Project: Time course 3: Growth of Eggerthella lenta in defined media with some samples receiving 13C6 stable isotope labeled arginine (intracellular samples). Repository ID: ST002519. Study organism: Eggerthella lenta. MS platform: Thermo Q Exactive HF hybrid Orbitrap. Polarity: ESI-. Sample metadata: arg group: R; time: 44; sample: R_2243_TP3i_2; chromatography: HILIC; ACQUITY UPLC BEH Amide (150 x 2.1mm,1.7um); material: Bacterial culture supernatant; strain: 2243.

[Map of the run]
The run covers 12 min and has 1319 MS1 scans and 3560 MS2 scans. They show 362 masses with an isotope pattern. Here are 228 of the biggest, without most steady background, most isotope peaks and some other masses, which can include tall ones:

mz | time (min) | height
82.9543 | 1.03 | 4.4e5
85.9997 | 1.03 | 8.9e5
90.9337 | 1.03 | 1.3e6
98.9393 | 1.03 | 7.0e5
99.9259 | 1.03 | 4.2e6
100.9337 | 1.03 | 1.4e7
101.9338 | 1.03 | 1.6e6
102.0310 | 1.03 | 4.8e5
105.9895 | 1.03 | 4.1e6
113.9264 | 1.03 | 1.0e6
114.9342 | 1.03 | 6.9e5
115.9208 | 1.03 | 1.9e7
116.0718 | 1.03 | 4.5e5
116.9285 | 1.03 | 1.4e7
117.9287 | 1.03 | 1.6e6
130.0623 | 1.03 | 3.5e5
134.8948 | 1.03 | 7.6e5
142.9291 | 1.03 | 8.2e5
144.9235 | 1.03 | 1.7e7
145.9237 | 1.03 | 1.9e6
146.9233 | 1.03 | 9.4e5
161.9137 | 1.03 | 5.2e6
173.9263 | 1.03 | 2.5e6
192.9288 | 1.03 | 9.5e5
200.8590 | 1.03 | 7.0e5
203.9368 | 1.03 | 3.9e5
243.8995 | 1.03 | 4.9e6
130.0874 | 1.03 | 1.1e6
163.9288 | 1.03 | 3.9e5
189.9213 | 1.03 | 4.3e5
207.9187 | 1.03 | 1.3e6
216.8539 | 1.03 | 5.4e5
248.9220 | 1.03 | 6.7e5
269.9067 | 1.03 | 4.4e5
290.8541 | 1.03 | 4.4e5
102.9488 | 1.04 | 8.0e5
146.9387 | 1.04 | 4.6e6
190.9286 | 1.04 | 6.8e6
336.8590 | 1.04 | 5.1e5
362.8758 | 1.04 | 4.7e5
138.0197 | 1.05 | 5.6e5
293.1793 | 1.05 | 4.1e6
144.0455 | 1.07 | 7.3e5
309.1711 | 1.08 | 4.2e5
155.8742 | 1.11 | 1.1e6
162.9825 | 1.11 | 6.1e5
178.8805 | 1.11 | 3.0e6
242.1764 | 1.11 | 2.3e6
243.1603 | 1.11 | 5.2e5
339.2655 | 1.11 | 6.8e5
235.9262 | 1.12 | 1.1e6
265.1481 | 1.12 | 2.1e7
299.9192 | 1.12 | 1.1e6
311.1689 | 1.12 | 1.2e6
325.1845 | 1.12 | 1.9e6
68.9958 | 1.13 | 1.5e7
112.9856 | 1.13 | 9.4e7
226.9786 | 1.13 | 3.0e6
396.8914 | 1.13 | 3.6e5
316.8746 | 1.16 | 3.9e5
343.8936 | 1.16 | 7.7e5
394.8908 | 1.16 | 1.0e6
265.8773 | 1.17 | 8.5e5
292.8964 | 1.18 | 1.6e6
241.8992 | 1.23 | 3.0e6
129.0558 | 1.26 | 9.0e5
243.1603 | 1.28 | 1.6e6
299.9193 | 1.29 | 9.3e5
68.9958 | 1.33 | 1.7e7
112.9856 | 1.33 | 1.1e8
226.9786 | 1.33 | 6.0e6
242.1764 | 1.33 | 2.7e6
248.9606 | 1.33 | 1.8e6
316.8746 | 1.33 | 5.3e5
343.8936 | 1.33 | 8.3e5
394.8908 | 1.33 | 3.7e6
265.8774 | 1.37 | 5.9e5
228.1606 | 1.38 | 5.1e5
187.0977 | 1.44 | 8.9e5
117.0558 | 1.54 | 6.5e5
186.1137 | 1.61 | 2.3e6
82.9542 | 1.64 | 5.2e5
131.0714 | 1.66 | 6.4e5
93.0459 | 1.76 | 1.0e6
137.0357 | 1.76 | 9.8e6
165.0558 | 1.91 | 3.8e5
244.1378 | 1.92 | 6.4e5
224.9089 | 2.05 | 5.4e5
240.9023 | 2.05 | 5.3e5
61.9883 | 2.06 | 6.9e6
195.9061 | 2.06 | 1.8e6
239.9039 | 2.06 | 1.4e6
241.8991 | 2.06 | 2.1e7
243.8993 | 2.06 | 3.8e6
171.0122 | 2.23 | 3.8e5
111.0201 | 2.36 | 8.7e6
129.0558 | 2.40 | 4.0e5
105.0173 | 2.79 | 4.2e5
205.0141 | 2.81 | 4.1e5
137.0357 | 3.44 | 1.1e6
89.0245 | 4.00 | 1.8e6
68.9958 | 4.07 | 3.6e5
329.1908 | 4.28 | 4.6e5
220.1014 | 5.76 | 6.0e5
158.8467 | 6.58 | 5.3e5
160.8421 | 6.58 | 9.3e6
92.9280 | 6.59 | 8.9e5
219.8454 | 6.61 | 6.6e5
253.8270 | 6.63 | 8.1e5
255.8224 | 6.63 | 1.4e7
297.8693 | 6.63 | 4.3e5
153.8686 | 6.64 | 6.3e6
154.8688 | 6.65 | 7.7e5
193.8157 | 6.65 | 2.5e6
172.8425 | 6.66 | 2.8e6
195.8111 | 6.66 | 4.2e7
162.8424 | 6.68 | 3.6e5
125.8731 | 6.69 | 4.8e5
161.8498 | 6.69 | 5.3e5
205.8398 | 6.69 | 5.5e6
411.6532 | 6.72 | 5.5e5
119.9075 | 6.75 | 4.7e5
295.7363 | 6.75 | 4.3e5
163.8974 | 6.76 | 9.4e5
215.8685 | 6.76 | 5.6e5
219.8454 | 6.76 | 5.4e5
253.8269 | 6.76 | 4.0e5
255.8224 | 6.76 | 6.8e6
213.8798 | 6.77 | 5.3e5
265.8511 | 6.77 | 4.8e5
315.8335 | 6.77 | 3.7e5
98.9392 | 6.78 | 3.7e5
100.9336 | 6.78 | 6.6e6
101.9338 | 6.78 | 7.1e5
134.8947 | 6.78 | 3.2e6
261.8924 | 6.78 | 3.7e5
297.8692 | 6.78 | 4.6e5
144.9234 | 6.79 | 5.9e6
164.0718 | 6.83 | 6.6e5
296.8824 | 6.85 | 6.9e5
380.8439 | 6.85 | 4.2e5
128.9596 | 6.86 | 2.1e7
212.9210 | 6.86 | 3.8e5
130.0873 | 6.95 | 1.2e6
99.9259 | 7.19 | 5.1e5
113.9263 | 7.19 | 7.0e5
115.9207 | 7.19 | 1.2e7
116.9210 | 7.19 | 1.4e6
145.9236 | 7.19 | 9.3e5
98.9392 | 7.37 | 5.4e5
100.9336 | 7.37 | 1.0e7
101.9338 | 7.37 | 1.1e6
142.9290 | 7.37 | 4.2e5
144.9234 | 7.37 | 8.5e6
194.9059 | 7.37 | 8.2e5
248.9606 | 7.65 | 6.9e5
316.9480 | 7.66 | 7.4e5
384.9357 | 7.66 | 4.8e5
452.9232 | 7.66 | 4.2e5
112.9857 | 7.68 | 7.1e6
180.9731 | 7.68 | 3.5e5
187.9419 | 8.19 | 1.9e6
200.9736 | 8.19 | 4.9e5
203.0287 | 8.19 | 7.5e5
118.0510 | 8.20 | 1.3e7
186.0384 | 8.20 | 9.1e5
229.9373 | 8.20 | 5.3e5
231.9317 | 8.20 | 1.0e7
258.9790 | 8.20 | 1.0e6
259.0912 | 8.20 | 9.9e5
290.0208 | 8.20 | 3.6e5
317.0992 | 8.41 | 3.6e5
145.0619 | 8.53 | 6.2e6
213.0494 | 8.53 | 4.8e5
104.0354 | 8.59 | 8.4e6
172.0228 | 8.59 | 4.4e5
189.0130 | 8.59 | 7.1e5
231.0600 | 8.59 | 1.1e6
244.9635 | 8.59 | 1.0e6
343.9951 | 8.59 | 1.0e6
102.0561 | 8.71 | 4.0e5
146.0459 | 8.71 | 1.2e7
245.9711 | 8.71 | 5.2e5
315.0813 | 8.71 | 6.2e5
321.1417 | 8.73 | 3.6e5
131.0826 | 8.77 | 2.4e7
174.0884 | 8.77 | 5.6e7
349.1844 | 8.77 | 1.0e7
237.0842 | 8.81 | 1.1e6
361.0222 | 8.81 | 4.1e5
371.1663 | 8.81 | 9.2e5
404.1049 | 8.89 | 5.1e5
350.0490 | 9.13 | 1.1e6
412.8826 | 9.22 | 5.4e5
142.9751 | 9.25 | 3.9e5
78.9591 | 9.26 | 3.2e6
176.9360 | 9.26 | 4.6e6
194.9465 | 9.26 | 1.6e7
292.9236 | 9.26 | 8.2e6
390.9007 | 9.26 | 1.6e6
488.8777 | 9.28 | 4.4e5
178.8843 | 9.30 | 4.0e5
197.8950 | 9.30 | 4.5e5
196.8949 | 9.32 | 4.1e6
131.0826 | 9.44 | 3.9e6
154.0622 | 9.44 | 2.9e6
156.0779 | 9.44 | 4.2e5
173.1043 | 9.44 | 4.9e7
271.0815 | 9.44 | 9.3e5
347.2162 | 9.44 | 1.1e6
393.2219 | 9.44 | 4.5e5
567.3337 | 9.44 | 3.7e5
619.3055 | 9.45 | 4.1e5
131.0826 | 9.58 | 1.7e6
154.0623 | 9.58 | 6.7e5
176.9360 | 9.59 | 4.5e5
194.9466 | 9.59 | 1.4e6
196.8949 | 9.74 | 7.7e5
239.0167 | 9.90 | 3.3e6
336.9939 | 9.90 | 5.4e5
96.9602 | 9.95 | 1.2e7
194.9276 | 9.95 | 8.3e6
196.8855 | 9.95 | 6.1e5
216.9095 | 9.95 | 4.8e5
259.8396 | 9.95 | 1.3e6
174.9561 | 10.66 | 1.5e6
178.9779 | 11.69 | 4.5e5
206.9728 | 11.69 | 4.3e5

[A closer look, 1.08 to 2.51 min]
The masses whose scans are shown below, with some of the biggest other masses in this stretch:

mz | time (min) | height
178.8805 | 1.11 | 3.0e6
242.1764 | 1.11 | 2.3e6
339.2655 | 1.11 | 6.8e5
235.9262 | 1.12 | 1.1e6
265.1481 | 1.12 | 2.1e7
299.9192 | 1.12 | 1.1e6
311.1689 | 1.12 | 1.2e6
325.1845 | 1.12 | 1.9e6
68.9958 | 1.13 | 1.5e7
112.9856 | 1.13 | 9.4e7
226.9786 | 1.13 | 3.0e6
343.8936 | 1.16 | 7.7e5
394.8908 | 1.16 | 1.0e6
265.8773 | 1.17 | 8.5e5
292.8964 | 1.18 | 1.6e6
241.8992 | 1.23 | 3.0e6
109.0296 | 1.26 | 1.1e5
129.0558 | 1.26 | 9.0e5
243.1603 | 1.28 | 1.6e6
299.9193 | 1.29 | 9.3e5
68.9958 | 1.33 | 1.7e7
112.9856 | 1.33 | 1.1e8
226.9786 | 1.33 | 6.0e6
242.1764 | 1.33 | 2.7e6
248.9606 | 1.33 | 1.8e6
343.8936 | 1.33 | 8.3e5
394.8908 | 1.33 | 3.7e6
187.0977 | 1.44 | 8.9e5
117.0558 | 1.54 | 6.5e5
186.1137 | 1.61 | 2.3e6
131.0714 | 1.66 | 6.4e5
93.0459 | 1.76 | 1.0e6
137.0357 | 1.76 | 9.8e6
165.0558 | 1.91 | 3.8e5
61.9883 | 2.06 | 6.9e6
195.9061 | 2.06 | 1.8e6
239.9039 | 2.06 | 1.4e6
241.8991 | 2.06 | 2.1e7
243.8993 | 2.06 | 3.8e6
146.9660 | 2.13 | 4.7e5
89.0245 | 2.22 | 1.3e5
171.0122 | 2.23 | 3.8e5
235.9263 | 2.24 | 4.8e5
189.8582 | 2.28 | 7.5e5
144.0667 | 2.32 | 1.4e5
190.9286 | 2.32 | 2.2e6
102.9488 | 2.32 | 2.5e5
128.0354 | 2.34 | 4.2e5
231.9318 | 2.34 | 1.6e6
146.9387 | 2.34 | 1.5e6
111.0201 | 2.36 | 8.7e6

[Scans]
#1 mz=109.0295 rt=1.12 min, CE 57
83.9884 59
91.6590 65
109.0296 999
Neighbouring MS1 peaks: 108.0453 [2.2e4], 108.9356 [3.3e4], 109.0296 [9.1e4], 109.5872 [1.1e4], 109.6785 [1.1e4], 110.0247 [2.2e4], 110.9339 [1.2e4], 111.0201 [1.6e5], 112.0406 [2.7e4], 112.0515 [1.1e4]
Composition C6H5O2-; not identified further. This scan alone may not settle the call.

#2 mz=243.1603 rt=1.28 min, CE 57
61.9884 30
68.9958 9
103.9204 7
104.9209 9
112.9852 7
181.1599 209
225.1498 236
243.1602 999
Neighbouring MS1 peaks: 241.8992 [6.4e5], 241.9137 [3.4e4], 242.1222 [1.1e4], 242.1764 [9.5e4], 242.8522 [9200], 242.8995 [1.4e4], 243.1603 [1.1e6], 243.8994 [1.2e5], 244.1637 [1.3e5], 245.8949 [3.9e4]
Composition C13H23O4-; not identified further.
Assigned peaks: 181.1599 C12H21O- loss of CH2O3; 225.1498 C13H21O3- loss of H2O; 243.1602 C13H23O4- (precursor)

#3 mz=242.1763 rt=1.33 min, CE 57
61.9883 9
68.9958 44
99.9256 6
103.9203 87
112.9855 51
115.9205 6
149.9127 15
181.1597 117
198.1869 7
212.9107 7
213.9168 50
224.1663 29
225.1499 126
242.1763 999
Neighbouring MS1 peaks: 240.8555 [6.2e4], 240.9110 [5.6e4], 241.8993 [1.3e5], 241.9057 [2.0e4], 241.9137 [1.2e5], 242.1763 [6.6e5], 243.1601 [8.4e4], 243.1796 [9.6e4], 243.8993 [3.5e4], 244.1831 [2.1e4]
Likely formula C13H25NO3 ([M-H]-, ion C13H24NO3-).
Assigned peaks: 181.1597 C12H21O- loss of CH3NO2; 198.1869 C12H24NO- loss of CO2; 224.1663 C13H22NO2- loss of H2O; 225.1499 C13H21O3- loss of NH3; 242.1763 C13H24NO3- (precursor)
Chance of each structure for C13H25NO3 [M-H]-: 13-amino-13-oxotridecanoic acid, NC(=O)CCCCCCCCCCCC(=O)O (in silico) 19%; something else 81%

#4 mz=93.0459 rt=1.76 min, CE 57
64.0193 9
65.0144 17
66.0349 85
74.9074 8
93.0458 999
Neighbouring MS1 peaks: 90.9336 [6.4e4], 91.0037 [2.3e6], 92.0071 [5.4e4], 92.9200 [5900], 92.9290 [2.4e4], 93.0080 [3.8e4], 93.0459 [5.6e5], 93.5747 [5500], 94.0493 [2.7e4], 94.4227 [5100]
Likely formula C5H6N2 ([M-H]-, ion C5H5N2-).
Assigned peaks: 64.0193 C4H2N- loss of CH3N; 65.0144 C3HN2- loss of C2H4; 66.0349 C4H4N- loss of HCN; 93.0458 C5H5N2- (precursor)

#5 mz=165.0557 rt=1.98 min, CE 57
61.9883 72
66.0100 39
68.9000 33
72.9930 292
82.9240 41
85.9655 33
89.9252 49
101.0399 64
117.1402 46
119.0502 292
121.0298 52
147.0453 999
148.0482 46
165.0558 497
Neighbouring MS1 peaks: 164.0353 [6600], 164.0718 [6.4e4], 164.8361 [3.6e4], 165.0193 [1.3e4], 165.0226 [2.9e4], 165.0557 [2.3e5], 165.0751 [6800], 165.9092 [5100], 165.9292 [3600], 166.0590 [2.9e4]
Composition C9H9O3-; not identified further.
Assigned peaks: 72.9930 C2HO3- loss of C7H8; 101.0399 C8H5- loss of CH2O2 + H2O; 119.0502 C8H7O- loss of CH2O2; 121.0298 C7H5O2- loss of C2H4O; 147.0453 C9H7O2- loss of H2O; 165.0558 C9H9O3- (precursor)

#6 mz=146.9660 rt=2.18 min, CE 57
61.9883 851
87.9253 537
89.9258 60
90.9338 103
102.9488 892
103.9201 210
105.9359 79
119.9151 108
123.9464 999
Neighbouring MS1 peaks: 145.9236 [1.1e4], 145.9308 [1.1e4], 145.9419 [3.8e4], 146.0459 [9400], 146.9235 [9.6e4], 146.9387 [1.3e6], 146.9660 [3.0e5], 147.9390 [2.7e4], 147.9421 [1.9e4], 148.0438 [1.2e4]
Reads as inorganic or metal-containing ion. The spectrum may be mixed.

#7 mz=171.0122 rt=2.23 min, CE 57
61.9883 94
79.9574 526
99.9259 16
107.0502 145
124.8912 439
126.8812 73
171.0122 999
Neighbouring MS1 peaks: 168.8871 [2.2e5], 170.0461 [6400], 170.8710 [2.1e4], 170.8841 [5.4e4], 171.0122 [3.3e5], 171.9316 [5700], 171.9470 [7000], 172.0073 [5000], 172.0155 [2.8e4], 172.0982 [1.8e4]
Composition C7H7O3S-; not identified further.
Assigned peaks: 107.0502 C7H7O- loss of O2S; 171.0122 C7H7O3S- (precursor)

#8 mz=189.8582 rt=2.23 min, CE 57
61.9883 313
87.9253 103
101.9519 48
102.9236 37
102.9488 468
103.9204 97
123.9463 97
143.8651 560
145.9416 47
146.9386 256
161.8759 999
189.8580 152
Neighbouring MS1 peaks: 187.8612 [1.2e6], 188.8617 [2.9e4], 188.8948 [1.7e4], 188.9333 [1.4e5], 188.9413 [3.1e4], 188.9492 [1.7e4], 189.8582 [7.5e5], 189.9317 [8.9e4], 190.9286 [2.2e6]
Reads as inorganic or metal-containing ion.

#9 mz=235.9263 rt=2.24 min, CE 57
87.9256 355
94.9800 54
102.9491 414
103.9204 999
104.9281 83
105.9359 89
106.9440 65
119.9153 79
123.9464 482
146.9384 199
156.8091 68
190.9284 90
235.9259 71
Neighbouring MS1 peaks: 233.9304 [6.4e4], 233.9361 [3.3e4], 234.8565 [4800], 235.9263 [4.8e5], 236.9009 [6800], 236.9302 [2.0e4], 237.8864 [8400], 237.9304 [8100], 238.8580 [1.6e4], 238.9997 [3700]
Reads as inorganic or metal-containing ion.

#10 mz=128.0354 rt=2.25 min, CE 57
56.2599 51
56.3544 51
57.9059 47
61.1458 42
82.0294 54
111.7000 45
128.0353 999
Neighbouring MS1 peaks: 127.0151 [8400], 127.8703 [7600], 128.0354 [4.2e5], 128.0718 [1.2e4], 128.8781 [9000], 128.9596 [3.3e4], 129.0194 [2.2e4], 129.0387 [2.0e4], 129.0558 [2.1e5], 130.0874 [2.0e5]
Composition C5H6NO3-; not identified further. This scan alone may not settle the call.

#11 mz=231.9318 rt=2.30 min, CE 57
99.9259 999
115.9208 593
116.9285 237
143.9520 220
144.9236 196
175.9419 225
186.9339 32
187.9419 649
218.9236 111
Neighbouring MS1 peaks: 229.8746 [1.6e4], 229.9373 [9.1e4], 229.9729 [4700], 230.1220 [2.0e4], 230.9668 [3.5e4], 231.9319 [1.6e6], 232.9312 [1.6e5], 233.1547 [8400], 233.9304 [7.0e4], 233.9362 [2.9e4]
Reads as inorganic or metal-containing ion.

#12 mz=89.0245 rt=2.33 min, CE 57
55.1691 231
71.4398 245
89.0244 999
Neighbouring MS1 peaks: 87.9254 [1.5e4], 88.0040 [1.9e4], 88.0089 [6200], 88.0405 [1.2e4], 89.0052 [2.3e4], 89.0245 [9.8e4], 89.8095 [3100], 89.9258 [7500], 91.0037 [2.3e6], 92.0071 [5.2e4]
Ion formula probably C3H5O3-. This scan alone may not settle the call.

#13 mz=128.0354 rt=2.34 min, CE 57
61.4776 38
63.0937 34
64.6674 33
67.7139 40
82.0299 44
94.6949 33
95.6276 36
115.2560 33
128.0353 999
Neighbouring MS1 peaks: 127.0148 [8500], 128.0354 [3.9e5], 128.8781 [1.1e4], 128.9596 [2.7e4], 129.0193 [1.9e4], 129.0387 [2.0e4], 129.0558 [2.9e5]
Composition C5H6NO3-; not identified further. This scan alone may not settle the call.

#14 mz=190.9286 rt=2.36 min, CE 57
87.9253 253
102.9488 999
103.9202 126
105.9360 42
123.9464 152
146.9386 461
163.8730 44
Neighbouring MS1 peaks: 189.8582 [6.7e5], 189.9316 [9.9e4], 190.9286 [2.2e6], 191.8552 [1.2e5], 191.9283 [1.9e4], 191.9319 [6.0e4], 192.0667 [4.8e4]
Reads as inorganic or metal-containing ion.

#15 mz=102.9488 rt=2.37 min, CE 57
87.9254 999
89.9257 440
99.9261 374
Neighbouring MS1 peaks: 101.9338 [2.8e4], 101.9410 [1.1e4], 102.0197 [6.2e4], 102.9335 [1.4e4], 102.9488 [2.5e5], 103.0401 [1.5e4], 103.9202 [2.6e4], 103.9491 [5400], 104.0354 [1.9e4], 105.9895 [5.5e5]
Reads as inorganic or metal-containing ion. This scan alone may not settle the call.

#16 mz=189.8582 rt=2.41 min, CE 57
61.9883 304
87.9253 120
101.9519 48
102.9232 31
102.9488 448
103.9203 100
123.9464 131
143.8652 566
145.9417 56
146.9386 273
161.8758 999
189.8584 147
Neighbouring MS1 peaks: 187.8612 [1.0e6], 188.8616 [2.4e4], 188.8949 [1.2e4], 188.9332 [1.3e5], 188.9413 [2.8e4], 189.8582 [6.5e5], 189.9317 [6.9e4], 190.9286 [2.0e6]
Reads as inorganic or metal-containing ion.

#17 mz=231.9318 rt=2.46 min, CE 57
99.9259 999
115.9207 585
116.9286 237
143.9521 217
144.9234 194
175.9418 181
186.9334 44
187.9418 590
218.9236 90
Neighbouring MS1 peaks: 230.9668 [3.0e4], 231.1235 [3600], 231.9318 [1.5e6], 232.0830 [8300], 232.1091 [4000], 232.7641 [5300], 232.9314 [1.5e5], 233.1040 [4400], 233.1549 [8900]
Reads as inorganic or metal-containing ion.

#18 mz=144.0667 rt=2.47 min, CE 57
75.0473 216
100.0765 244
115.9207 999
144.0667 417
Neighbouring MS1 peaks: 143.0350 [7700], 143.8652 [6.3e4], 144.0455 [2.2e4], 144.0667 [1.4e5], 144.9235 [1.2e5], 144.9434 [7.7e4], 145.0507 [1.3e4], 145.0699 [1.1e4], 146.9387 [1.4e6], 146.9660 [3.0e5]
Ion formula probably C6H10NO3-. This scan alone may not settle the call.

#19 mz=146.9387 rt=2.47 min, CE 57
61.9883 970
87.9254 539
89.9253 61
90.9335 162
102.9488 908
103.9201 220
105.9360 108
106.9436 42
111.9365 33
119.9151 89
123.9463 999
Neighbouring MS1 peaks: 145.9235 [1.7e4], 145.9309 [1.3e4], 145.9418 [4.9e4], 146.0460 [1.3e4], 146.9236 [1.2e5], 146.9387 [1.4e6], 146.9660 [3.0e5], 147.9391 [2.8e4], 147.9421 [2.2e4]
Reads as inorganic or metal-containing ion.

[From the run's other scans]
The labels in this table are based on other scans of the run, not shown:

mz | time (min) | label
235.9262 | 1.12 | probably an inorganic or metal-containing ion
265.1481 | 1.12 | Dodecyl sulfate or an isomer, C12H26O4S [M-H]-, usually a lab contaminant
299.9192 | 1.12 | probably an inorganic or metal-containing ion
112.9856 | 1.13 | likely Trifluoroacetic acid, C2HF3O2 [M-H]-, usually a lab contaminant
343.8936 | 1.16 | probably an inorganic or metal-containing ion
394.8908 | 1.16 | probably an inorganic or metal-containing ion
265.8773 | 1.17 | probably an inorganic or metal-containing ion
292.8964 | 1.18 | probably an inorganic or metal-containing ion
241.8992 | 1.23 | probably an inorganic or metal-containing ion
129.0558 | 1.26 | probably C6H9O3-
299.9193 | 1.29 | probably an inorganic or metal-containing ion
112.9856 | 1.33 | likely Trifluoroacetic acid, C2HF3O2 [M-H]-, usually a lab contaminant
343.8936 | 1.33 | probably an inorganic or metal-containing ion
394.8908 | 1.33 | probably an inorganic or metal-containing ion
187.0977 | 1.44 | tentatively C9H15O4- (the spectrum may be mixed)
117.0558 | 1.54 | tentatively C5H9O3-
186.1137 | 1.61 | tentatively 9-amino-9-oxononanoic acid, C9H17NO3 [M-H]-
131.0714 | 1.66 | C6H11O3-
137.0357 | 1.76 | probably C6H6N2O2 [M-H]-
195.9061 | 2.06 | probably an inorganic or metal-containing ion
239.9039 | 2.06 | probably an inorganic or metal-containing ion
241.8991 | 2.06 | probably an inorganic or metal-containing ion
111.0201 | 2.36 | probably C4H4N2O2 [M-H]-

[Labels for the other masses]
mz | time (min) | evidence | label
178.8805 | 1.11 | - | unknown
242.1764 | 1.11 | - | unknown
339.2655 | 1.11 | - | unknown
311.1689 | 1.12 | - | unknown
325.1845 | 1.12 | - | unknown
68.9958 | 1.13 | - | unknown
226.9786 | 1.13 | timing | probably [2M-H]- of the molecule that gives 112.9856 (likely Trifluoroacetic acid), usually a lab contaminant
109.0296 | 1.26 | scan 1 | probably C6H5O2-
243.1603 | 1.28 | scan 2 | C13H23O4-
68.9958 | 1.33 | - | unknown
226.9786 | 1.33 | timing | probably [2M-H]- of the molecule that gives 112.9856 (likely Trifluoroacetic acid), usually a lab contaminant
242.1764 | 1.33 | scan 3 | probably C13H25NO3 [M-H]-
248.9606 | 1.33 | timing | probably [2M+Na-2H]- of the molecule that gives 112.9856 (likely Trifluoroacetic acid), usually a lab contaminant
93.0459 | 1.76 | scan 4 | probably C5H6N2 [M-H]-
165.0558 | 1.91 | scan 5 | C9H9O3-
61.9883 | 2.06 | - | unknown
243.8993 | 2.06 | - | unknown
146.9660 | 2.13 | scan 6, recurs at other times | probably an inorganic or metal-containing ion (perhaps background, or a peak's tail)
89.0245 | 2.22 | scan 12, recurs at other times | tentatively C3H5O3- (perhaps background, or a peak's tail)
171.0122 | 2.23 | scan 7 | C7H7O3S-
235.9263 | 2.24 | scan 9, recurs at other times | probably an inorganic or metal-containing ion (perhaps background, or a peak's tail)
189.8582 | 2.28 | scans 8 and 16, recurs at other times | probably an inorganic or metal-containing ion (perhaps background, or a peak's tail)
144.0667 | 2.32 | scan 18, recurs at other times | tentatively C6H10NO3- (perhaps background, or a peak's tail)
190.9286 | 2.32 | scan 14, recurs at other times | probably an inorganic or metal-containing ion (perhaps background, or a peak's tail)
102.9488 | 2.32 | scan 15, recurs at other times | probably an inorganic or metal-containing ion (perhaps background, or a peak's tail)
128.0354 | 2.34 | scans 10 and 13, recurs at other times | probably C5H6NO3- (perhaps background, or a peak's tail)
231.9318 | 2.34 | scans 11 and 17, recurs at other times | probably an inorganic or metal-containing ion (perhaps background, or a peak's tail)
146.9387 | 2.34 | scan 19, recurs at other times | probably an inorganic or metal-containing ion (perhaps background, or a peak's tail)

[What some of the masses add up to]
- At 1.13 min, 2 masses probably come from one molecule, likely Trifluoroacetic acid (C2HF3O2), usually a lab contaminant: 112.9856 [M-H]- and 226.9786 [2M-H]-.
- At 1.33 min, 3 masses probably come from one molecule, likely Trifluoroacetic acid (C2HF3O2), usually a lab contaminant: 112.9856 [M-H]-, 226.9786 [2M-H]- and 248.9606 [2M+Na-2H]-.